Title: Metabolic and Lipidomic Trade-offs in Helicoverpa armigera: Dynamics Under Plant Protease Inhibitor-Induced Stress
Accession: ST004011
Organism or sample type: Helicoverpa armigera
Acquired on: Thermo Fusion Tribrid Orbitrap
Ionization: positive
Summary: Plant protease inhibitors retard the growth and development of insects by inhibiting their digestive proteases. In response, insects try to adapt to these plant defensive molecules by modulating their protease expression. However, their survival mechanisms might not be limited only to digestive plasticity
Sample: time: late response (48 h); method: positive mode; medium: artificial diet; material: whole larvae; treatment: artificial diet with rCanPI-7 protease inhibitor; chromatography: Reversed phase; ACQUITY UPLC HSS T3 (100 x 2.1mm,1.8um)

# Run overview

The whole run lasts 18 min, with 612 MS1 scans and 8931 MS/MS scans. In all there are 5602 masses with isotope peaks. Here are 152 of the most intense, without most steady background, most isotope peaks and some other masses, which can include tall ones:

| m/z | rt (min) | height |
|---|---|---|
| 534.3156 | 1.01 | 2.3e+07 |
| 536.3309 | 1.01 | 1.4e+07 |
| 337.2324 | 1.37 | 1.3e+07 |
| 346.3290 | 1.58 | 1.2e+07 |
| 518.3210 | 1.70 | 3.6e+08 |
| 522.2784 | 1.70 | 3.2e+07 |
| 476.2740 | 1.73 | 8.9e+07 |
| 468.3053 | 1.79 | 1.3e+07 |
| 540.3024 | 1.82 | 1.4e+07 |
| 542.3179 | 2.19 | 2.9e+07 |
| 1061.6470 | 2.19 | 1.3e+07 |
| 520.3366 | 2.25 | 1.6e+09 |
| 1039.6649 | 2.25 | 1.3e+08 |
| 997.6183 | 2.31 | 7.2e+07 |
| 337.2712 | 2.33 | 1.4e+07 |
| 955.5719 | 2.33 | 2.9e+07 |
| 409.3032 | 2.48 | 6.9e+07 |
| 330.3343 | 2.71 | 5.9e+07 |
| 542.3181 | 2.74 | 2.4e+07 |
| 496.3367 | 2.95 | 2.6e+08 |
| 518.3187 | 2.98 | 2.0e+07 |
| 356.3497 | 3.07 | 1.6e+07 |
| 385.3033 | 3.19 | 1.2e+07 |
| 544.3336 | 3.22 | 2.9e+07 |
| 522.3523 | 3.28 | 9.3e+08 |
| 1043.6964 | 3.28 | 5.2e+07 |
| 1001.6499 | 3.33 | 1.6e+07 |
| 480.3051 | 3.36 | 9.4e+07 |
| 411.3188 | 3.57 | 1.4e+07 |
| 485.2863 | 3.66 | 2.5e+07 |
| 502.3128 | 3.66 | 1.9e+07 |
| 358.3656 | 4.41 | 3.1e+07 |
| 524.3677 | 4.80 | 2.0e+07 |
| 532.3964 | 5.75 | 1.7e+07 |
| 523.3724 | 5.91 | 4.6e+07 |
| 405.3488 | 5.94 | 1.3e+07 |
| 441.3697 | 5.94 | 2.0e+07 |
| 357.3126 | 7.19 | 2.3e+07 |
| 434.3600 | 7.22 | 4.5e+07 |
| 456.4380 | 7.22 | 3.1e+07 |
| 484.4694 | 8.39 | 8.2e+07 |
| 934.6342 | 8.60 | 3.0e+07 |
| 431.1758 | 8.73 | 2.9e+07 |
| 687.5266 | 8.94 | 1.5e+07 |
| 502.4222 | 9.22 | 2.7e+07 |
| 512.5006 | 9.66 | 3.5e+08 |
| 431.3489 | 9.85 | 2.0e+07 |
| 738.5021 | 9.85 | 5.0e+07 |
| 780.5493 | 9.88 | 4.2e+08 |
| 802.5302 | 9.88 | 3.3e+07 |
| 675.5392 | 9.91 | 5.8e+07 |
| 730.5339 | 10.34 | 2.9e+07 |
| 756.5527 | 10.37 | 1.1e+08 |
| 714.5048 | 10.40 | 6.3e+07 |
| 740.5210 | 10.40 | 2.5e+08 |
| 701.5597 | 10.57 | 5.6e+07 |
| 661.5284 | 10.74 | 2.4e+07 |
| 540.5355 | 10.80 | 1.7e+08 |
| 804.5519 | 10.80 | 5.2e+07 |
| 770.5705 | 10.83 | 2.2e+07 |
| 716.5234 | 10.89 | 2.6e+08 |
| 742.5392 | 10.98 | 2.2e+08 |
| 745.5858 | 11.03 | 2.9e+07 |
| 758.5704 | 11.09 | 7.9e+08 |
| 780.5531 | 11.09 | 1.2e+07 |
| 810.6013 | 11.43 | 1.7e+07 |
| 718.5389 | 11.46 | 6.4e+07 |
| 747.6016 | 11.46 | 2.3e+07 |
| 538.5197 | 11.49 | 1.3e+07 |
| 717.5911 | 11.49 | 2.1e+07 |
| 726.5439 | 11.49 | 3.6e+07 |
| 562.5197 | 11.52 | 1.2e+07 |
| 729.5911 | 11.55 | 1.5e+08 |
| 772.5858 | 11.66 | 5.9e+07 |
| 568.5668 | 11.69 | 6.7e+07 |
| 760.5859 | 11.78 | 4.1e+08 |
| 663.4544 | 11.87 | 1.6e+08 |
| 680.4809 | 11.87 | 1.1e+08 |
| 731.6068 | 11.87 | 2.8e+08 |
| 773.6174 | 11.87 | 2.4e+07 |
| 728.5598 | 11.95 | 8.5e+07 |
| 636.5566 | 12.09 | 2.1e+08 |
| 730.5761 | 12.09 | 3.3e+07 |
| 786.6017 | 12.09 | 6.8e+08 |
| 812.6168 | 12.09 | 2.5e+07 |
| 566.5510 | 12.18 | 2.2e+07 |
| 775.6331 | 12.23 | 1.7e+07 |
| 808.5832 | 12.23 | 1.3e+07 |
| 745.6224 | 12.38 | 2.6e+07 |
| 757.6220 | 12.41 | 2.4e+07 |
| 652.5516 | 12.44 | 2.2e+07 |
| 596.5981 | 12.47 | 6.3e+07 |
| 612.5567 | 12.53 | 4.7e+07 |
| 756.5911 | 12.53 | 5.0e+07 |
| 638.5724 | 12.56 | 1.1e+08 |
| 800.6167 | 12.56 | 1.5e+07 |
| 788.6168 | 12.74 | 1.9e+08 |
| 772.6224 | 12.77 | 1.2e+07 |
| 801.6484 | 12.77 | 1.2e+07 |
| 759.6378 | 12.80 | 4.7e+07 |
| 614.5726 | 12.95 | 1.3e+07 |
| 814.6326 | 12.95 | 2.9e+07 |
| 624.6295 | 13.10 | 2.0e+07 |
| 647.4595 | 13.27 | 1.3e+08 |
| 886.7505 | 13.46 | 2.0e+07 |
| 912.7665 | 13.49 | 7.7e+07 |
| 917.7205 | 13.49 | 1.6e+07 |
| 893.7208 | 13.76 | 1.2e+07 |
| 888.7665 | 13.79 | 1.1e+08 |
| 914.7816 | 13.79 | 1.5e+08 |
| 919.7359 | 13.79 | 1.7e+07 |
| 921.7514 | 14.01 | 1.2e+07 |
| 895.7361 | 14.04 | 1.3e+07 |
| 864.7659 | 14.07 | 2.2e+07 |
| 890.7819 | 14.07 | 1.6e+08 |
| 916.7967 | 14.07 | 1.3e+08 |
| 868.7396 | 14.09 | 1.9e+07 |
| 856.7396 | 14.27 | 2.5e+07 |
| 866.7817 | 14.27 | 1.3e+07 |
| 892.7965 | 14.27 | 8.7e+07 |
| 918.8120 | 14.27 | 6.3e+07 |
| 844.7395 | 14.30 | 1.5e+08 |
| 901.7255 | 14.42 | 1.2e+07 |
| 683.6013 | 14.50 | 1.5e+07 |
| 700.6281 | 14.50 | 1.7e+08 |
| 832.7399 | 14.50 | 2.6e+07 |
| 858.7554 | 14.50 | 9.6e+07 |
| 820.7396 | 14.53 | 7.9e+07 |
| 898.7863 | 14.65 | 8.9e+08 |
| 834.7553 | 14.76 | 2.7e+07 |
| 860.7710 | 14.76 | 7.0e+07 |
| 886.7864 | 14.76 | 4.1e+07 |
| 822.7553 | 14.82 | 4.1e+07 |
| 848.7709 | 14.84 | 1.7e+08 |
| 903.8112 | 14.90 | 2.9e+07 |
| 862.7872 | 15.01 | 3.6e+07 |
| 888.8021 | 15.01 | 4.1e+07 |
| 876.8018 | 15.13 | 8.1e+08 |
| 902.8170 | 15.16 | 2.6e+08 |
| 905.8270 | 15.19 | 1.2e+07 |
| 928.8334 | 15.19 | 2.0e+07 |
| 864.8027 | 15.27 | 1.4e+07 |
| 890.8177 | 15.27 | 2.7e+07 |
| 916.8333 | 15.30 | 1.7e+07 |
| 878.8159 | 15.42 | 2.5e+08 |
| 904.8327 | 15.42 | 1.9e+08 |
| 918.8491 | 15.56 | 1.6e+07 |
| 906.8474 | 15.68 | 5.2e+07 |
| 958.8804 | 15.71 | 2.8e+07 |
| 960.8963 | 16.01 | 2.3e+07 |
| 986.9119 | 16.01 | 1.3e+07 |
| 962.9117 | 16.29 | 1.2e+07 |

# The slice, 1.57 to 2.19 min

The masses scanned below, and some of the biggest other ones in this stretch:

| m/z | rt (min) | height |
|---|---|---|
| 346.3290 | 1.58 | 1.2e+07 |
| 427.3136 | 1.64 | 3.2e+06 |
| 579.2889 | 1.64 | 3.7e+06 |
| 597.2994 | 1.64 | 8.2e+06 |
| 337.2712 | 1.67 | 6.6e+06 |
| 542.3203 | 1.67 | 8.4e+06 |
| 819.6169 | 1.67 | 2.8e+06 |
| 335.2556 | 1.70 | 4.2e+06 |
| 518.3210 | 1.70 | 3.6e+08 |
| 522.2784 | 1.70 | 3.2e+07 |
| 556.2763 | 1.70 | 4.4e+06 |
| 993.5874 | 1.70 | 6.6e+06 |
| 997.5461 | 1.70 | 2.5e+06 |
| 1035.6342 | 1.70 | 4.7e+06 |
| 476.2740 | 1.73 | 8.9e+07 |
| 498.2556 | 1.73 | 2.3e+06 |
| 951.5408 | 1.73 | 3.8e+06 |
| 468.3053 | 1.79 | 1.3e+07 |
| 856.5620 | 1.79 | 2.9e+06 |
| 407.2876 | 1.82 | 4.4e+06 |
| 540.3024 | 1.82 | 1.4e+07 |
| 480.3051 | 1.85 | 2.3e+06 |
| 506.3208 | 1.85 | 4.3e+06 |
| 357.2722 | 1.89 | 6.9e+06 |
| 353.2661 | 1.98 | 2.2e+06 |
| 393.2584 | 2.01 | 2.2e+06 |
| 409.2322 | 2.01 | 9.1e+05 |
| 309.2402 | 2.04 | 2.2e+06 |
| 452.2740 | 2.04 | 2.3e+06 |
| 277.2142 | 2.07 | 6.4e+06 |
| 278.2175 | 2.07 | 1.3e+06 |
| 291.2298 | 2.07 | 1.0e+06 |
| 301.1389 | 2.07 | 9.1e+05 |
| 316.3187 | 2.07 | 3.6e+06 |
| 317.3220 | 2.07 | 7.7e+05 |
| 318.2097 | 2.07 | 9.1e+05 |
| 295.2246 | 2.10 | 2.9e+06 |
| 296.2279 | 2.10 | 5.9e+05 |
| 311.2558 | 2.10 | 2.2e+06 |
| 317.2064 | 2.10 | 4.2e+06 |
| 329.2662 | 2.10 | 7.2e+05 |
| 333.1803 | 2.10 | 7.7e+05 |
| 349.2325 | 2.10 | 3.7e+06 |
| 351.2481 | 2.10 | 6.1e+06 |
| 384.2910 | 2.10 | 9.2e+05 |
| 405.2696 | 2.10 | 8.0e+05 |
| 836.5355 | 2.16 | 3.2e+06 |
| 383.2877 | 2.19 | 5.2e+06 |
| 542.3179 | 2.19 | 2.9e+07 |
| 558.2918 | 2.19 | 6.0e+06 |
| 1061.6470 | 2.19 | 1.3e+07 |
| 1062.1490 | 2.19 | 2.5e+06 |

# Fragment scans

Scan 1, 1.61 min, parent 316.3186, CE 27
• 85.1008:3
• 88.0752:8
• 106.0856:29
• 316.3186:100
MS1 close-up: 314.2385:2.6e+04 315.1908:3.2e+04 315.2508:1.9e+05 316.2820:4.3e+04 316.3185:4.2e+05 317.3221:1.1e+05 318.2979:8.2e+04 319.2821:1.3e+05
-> Composition C19H42NO2+; not identified further.
Peaks:
  316.3186 = precursor
  85.1008 = C6H13+

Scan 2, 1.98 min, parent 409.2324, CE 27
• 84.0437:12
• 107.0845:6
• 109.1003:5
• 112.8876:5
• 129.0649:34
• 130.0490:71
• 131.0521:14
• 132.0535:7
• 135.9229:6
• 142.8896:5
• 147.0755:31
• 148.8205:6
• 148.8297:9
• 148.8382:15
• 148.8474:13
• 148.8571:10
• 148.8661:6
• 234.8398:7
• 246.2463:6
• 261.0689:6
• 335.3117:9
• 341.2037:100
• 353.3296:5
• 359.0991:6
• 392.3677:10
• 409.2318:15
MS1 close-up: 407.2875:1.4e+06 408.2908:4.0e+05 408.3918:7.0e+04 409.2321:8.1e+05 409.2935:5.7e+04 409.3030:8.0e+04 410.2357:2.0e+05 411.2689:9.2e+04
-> Formula candidates: C21H33N2O6+ 0.17. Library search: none.

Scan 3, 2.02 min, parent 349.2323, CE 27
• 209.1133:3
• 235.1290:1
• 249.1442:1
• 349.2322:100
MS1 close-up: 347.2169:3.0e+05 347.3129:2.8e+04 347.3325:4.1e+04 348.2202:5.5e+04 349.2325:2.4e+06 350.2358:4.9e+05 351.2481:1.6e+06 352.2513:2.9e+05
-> Best ion formula, uncertain: C19H34NaO4+.
Peaks:
  349.2322 = precursor
  249.1442 = C13H22NaO3+
  235.1290 = C12H20NaO3+
  209.1133 = C10H18NaO3+

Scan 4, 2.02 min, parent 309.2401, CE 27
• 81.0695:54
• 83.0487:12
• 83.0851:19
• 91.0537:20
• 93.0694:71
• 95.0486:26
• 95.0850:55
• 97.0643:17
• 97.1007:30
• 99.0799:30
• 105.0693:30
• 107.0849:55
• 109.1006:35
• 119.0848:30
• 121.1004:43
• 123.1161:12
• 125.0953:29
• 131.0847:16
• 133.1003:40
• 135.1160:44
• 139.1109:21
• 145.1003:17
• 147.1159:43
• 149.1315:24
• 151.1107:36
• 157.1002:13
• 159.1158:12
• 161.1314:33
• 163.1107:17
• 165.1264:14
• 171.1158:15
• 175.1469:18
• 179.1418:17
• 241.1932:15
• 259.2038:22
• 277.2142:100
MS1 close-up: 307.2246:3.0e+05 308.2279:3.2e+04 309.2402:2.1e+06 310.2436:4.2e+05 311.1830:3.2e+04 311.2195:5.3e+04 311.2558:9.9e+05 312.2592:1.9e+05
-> Composition C19H33O3+; not identified further. Class: Fatty Acyls.
Peaks:
  277.2142 = C18H29O2+ (loss of CH4O)
  259.2038 = C18H27O+
  241.1932 = C18H25+
  179.1418 = C12H19O+
  175.1469 = C13H19+
  165.1264 = C11H17O+
  163.1107 = C11H15O+
  161.1314 = C12H17+
  159.1158 = C12H15+
  157.1002 = C12H13+
  151.1107 = C10H15O+
  149.1315 = C11H17+
  147.1159 = C11H15+
  145.1003 = C11H13+
  139.1109 = C9H15O+
  135.1160 = C10H15+
  133.1003 = C10H13+
  131.0847 = C10H11+
  125.0953 = C8H13O+
  123.1161 = C9H15+
  121.1004 = C9H13+
  119.0848 = C9H11+
  109.1006 = C8H13+
  107.0849 = C8H11+
  105.0693 = C8H9+
  99.0799 = C6H11O+
  97.1007 = C7H13+
  97.0643 = C6H9O+
  95.0850 = C7H11+
  95.0486 = C6H7O+
  93.0694 = C7H9+
  91.0537 = C7H7+
  83.0851 = C6H11+
  83.0487 = C5H7O+
  81.0695 = C6H9+

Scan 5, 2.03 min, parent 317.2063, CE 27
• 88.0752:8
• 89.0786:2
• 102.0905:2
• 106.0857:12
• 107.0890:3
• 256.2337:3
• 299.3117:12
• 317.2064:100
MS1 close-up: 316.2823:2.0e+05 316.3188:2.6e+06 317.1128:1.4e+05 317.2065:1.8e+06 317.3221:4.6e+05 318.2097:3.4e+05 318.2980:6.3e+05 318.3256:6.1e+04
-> Composition C18H30NaO3+; not identified further. Another ion of the same compound would help confirm this.

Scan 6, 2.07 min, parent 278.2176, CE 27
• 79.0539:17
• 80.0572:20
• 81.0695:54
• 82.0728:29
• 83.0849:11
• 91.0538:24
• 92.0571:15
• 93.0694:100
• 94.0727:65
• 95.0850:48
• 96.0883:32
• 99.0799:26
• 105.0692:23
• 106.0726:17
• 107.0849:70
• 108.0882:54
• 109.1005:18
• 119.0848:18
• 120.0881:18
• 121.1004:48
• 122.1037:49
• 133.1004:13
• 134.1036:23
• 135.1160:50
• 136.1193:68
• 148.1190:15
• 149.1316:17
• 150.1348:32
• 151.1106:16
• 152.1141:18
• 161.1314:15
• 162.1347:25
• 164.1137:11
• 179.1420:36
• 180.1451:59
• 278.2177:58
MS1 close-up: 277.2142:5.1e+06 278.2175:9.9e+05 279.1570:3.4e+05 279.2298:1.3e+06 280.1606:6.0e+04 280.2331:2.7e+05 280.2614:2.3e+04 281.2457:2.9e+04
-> Best ion formula, uncertain: C18H29O2+. What was isolated is the M+1 isotope of that ion.

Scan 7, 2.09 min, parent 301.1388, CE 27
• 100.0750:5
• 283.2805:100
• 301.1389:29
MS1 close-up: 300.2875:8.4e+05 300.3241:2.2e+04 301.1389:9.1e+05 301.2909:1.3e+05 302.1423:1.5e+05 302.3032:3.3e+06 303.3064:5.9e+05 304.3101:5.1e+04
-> Best ion formula, uncertain: C16H22NaO4+. Another ion of the same compound would help confirm this. Much of the strong signal is not assigned to this ion.

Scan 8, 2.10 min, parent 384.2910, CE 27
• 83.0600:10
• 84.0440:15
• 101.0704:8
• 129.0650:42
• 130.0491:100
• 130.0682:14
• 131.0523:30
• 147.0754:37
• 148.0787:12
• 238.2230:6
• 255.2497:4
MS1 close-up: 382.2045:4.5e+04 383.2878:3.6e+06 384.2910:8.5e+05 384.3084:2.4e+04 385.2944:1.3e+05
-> Probably FA 16:1 amide of glutamine, C21H38N2O4, as [M+H]+. What was isolated is the M+1 isotope of that ion.

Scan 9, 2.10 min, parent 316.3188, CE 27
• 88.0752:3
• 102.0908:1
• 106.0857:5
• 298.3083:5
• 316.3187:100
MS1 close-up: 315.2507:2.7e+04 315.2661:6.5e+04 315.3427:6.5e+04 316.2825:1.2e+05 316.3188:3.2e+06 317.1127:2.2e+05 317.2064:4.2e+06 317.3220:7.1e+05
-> Composition C19H42NO2+; not identified further.
Peaks:
  316.3187 = precursor
  298.3083 = C19H40NO+ (loss of H2O)

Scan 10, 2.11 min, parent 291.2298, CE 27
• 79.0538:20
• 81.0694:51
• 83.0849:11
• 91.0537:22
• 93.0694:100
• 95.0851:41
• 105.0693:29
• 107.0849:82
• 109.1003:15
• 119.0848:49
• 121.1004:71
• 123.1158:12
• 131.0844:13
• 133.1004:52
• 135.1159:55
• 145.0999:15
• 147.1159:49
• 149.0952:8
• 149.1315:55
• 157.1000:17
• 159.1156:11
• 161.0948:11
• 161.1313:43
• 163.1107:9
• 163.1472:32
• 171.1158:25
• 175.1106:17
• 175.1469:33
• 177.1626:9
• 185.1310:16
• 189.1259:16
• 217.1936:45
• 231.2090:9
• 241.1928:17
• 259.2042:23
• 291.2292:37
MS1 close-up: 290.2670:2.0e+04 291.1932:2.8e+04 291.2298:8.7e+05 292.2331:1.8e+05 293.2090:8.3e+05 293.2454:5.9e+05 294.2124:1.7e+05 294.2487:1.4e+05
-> Composition C19H31O2+; not identified further.
Peaks:
  291.2292 = precursor
  259.2042 = C18H27O+ (loss of CH4O)
  241.1928 = C18H25+
  231.2090 = C17H27+ (loss of C2H4O2)
  217.1936 = C16H25+ (loss of C3H6O2)
  189.1259 = C13H17O+
  177.1626 = C13H21+
  175.1469 = C13H19+
  175.1106 = C12H15O+
  163.1472 = C12H19+
  163.1107 = C11H15O+
  161.1313 = C12H17+
  161.0948 = C11H13O+
  159.1156 = C12H15+
  157.1000 = C12H13+
  149.1315 = C11H17+
  149.0952 = C10H13O+
  147.1159 = C11H15+
  145.0999 = C11H13+
  135.1159 = C10H15+
  133.1004 = C10H13+
  131.0844 = C10H11+
  123.1158 = C9H15+
  121.1004 = C9H13+
  119.0848 = C9H11+
  109.1003 = C8H13+
  107.0849 = C8H11+
  105.0693 = C8H9+
  95.0851 = C7H11+
  93.0694 = C7H9+
  91.0537 = C7H7+
  83.0849 = C6H11+
  81.0694 = C6H9+
  79.0538 = C6H7+

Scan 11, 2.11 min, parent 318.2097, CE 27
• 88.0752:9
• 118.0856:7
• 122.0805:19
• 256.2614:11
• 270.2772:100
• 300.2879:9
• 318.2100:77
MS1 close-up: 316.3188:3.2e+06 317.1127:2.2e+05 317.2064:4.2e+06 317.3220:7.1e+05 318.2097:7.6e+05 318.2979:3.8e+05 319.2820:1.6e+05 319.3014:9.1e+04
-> Small ions: 122.0805 C4H12NO3+, 118.0856 C5H12NO2+, 88.0752 C4H10NO+. No formula scored well. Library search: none.

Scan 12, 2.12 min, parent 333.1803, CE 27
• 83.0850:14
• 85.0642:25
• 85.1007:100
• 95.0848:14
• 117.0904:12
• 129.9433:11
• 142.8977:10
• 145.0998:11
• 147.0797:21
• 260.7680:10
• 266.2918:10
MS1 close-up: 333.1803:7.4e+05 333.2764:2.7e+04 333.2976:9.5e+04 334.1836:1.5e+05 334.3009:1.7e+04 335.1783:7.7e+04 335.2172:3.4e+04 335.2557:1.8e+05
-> Comes out with scan 5, and together they fit one molecule, C18H30O3, as [M+Na]+ there and [M+K]+ here. Without that clue: Small ions: 85.1007 C6H13+, 83.0850 C6H11+. Formula candidates: C18H25N2O4+ 0.46. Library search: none.

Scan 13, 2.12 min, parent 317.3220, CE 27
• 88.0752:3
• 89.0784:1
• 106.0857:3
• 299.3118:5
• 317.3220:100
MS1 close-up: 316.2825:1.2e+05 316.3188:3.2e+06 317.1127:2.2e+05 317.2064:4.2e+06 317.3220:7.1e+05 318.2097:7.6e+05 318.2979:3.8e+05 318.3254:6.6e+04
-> Composition C19H42NO2+; not identified further. What was isolated is the M+1 isotope of that ion. The spectrum may be mixed.

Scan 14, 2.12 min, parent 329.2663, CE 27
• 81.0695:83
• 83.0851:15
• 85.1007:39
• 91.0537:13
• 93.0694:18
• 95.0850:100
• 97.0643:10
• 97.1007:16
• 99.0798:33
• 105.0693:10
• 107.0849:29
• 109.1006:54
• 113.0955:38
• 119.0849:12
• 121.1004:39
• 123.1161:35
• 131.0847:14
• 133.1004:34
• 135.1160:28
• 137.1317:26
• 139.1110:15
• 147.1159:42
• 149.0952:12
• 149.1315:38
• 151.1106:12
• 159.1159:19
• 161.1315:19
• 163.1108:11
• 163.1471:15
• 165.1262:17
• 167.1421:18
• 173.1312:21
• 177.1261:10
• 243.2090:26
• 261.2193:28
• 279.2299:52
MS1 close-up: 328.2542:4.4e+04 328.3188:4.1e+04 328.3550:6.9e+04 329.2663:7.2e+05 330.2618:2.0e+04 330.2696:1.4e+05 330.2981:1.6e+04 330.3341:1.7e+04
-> A weak lead: FA 18:1;O2 methyl ester, C19H36O4, [M+H]+. A better scan would help confirm this.
Peaks:
  279.2299 = C18H31O2+
  261.2193 = C18H29O+
  243.2090 = C18H27+
  177.1261 = C12H17O+
  173.1312 = C13H17+
  167.1421 = C11H19O+
  165.1262 = C11H17O+
  163.1471 = C12H19+
  163.1108 = C11H15O+
  161.1315 = C12H17+
  159.1159 = C12H15+
  151.1106 = C10H15O+
  149.1315 = C11H17+
  149.0952 = C10H13O+
  147.1159 = C11H15+
  139.1110 = C9H15O+
  137.1317 = C10H17+
  135.1160 = C10H15+
  133.1004 = C10H13+
  131.0847 = C10H11+
  123.1161 = C9H15+
  121.1004 = C9H13+
  119.0849 = C9H11+
  113.0955 = C7H13O+
  109.1006 = C8H13+
  107.0849 = C8H11+
  105.0693 = C8H9+
  99.0798 = C6H11O+
  97.1007 = C7H13+
  97.0643 = C6H9O+
  95.0850 = C7H11+
  93.0694 = C7H9+
  91.0537 = C7H7+
  85.1007 = C6H13+
  83.0851 = C6H11+
  81.0695 = C6H9+

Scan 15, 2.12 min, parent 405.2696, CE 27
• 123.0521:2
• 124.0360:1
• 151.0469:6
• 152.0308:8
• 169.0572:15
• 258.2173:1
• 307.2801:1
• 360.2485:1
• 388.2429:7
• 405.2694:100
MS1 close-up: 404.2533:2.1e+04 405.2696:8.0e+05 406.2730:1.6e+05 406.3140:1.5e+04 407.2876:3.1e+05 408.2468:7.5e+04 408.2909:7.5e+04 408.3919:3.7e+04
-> Probably FA 16:1 amide of glutamine, C21H38N2O4, as [M+Na]+.
Peaks:
  405.2694 = precursor
  388.2429 = C21H35NNaO4+ (loss of NH3)
  360.2485 = C20H35NNaO3+ (loss of CH3NO)
  258.2173 = C16H29NNa+
  169.0572 = C5H10N2NaO3+
  152.0308 = C5H7NNaO3+
  151.0469 = C5H8N2NaO2+
  124.0360 = C4H7NNaO2+
  123.0521 = C4H8N2NaO+

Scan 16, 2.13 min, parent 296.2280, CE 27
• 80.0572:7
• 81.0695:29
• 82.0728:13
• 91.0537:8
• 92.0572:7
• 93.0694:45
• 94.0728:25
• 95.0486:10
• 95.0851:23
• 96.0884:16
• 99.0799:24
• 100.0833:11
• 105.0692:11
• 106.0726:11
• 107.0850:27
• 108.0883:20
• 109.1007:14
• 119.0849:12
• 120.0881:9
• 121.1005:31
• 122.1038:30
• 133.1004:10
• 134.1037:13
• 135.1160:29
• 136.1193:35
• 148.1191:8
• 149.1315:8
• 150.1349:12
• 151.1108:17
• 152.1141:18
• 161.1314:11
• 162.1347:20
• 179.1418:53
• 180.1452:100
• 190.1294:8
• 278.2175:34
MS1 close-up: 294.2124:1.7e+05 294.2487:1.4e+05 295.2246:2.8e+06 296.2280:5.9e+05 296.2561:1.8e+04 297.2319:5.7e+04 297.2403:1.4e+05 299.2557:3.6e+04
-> Best ion formula, uncertain: C18H31O3+. What was isolated is the M+1 isotope of that ion.

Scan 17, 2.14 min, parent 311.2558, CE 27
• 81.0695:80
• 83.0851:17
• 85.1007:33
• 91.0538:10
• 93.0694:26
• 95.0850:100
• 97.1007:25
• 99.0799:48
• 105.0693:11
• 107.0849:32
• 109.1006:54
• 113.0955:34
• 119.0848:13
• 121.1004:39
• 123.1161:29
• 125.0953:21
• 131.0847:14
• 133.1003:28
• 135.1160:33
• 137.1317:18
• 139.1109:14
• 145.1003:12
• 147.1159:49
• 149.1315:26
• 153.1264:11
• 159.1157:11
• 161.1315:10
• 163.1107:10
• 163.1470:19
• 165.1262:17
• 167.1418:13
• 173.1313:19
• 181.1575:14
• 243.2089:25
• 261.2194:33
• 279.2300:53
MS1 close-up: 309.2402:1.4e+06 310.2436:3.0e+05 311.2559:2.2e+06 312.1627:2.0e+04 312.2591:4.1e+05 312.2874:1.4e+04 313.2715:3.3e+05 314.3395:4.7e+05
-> Elutes with scan 14, and together they fit one molecule, C19H36O4, as [M+H]+ there and [M+H-H2O]+ here. The ion is then C19H35O3+.
Peaks:
  279.2300 = C18H31O2+ (loss of CH4O)
  261.2194 = C18H29O+
  243.2089 = C18H27+
  181.1575 = C12H21O+
  167.1418 = C11H19O+
  165.1262 = C11H17O+
  163.1470 = C12H19+
  163.1107 = C11H15O+
  161.1315 = C12H17+
  159.1157 = C12H15+
  153.1264 = C10H17O+
  149.1315 = C11H17+
  147.1159 = C11H15+
  145.1003 = C11H13+
  139.1109 = C9H15O+
  137.1317 = C10H17+
  135.1160 = C10H15+
  133.1003 = C10H13+
  131.0847 = C10H11+
  125.0953 = C8H13O+
  123.1161 = C9H15+
  121.1004 = C9H13+
  119.0848 = C9H11+
  113.0955 = C7H13O+
  109.1006 = C8H13+
  107.0849 = C8H11+
  105.0693 = C8H9+
  99.0799 = C6H11O+
  97.1007 = C7H13+
  95.0850 = C7H11+
  93.0694 = C7H9+
  91.0538 = C7H7+
  85.1007 = C6H13+
  83.0851 = C6H11+
  81.0695 = C6H9+

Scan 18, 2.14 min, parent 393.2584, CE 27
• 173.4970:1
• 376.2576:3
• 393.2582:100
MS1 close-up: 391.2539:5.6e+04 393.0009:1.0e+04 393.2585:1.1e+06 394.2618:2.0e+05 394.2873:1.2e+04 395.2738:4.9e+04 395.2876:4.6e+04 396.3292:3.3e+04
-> A weak lead: MG 18:2;O, C21H38O5, [M+Na]+. Another ion of the same compound would help confirm this.

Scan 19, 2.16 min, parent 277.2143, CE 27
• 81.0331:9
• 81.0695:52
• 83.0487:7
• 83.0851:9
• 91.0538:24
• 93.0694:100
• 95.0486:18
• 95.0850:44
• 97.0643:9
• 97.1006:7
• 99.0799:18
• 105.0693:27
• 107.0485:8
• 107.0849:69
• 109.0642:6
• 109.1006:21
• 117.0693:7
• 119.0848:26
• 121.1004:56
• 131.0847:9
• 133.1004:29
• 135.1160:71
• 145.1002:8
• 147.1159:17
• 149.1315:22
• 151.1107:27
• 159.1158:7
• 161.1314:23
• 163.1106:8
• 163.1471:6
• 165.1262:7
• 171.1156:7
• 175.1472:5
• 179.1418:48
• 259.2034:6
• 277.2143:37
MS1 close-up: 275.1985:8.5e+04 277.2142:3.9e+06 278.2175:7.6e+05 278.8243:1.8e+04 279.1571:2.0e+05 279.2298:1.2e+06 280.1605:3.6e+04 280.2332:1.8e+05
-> Composition C18H29O2+; not identified further.
Peaks:
  277.2143 = precursor
  259.2034 = C18H27O+ (loss of H2O)
  179.1418 = C12H19O+ (loss of C6H10O)
  175.1472 = C13H19+
  165.1262 = C11H17O+
  163.1471 = C12H19+
  163.1106 = C11H15O+
  161.1314 = C12H17+
  159.1158 = C12H15+
  151.1107 = C10H15O+
  149.1315 = C11H17+
  147.1159 = C11H15+
  145.1002 = C11H13+
  135.1160 = C10H15+
  133.1004 = C10H13+
  131.0847 = C10H11+
  121.1004 = C9H13+
  119.0848 = C9H11+
  117.0693 = C9H9+
  109.1006 = C8H13+
  109.0642 = C7H9O+
  107.0849 = C8H11+
  107.0485 = C7H7O+
  105.0693 = C8H9+
  99.0799 = C6H11O+
  97.1006 = C7H13+
  97.0643 = C6H9O+
  95.0850 = C7H11+
  95.0486 = C6H7O+
  93.0694 = C7H9+
  91.0538 = C7H7+
  83.0851 = C6H11+
  83.0487 = C5H7O+
  81.0695 = C6H9+
  81.0331 = C5H5O+

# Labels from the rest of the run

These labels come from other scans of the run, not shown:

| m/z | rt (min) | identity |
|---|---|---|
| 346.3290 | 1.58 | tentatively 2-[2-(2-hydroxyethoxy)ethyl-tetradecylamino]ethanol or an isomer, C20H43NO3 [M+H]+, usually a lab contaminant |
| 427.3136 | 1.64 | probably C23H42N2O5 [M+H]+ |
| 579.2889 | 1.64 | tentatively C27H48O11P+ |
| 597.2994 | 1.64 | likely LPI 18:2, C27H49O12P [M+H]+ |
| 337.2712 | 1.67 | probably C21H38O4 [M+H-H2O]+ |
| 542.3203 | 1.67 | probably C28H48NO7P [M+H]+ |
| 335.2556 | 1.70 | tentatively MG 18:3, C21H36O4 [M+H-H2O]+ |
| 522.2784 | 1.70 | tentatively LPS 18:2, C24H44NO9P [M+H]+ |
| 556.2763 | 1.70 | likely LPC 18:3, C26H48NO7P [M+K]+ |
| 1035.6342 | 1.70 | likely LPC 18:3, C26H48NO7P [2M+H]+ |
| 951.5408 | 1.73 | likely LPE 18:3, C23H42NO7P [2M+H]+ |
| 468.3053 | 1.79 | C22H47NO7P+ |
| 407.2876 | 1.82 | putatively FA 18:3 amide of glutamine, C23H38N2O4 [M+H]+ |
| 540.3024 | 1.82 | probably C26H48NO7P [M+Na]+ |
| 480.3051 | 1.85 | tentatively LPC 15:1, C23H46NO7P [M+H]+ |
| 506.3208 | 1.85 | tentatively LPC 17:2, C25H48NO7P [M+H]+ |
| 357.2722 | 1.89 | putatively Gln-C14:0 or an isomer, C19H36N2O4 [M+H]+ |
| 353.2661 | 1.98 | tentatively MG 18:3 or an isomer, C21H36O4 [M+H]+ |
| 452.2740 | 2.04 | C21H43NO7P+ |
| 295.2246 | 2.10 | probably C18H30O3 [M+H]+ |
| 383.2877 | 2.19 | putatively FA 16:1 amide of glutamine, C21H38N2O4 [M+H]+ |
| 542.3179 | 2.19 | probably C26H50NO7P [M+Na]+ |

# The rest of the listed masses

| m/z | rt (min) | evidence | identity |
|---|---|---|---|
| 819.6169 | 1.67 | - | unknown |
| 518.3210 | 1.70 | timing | probably [M+H]+ of the molecule that gives 556.2763 (likely LPC 18:3) |
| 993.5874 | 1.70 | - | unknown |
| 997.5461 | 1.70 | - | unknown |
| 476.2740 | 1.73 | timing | probably [M+H]+ of the molecule that gives 951.5408 (likely LPE 18:3) |
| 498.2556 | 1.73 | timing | probably [M+Na]+ of the molecule that gives 951.5408 (likely LPE 18:3) |
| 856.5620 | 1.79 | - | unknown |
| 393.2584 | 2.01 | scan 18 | tentatively MG 18:2;O, C21H38O5 [M+Na]+ |
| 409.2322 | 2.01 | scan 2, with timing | probably [M+K]+ of the molecule that gives 393.2584 (tentatively MG 18:2;O) |
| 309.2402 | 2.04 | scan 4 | C19H33O3+ |
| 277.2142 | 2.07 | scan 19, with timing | probably [M+H-H2O]+ of the molecule that gives 295.2246 (C18H30O3) |
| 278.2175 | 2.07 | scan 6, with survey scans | probably an isotope peak of 277.2142 |
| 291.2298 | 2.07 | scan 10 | C19H31O2+ |
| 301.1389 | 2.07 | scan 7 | tentatively C16H22NaO4+ (the spectrum may be mixed) |
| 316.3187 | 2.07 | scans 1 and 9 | C19H42NO2+ |
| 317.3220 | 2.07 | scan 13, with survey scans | probably an isotope peak of 316.3187 |
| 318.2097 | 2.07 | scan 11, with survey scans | probably an isotope peak of 317.2064 |
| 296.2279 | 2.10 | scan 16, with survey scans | probably an isotope peak of 295.2246 |
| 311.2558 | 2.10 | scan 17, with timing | probably [M+H-H2O]+ of the molecule that gives 329.2662 (tentatively FA 18:1;O2 methyl ester) |
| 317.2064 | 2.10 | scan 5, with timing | probably [M+Na]+ of the molecule that gives 295.2246 (C18H30O3) |
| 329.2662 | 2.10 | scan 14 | tentatively FA 18:1;O2 methyl ester, C19H36O4 [M+H]+ |
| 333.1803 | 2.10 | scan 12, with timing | probably [M+K]+ of the molecule that gives 295.2246 (C18H30O3) |
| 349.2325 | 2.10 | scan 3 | tentatively C19H34NaO4+ |
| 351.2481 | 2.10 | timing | probably [M+Na]+ of the molecule that gives 329.2662 (tentatively FA 18:1;O2 methyl ester) |
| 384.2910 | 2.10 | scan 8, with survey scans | probably an isotope peak of 383.2877 |
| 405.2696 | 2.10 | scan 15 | likely FA 16:1 amide of glutamine, C21H38N2O4 [M+Na]+ |
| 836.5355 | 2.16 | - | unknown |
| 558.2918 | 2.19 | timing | probably [M+K]+ of the molecule that gives 542.3179 (C26H50NO7P) |
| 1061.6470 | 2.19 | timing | probably [2M+Na]+ of the molecule that gives 542.3179 (C26H50NO7P) |
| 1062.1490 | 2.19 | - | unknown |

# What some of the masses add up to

- At 1.70 min, 2 masses probably come from one molecule, likely LPC 18:3 (C26H48NO7P): 556.2763 [M+K]+ and 518.3210 [M+H]+.
- At 1.73 min, 3 masses probably come from one molecule, likely LPE 18:3 (C23H42NO7P): 951.5408 [2M+H]+, 476.2740 [M+H]+ and 498.2556 [M+Na]+.
- At 2.01 min, 2 masses probably come from one molecule, tentatively MG 18:2;O (C21H38O5): 393.2584 [M+Na]+ and 409.2322 [M+K]+.
- At 2.10 min, 3 masses probably come from one molecule, tentatively FA 18:1;O2 methyl ester (C19H36O4): 329.2662 [M+H]+, 351.2481 [M+Na]+ and 311.2558 [M+H-H2O]+.
- At 2.10 min, 4 masses probably come from one molecule, C18H30O3: 295.2246 [M+H]+, 317.2064 [M+Na]+, 333.1803 [M+K]+ and 277.2142 [M+H-H2O]+.
- At 2.19 min, 3 masses probably come from one molecule, C26H50NO7P: 542.3179 [M+Na]+, 558.2918 [M+K]+ and 1061.6470 [2M+Na]+.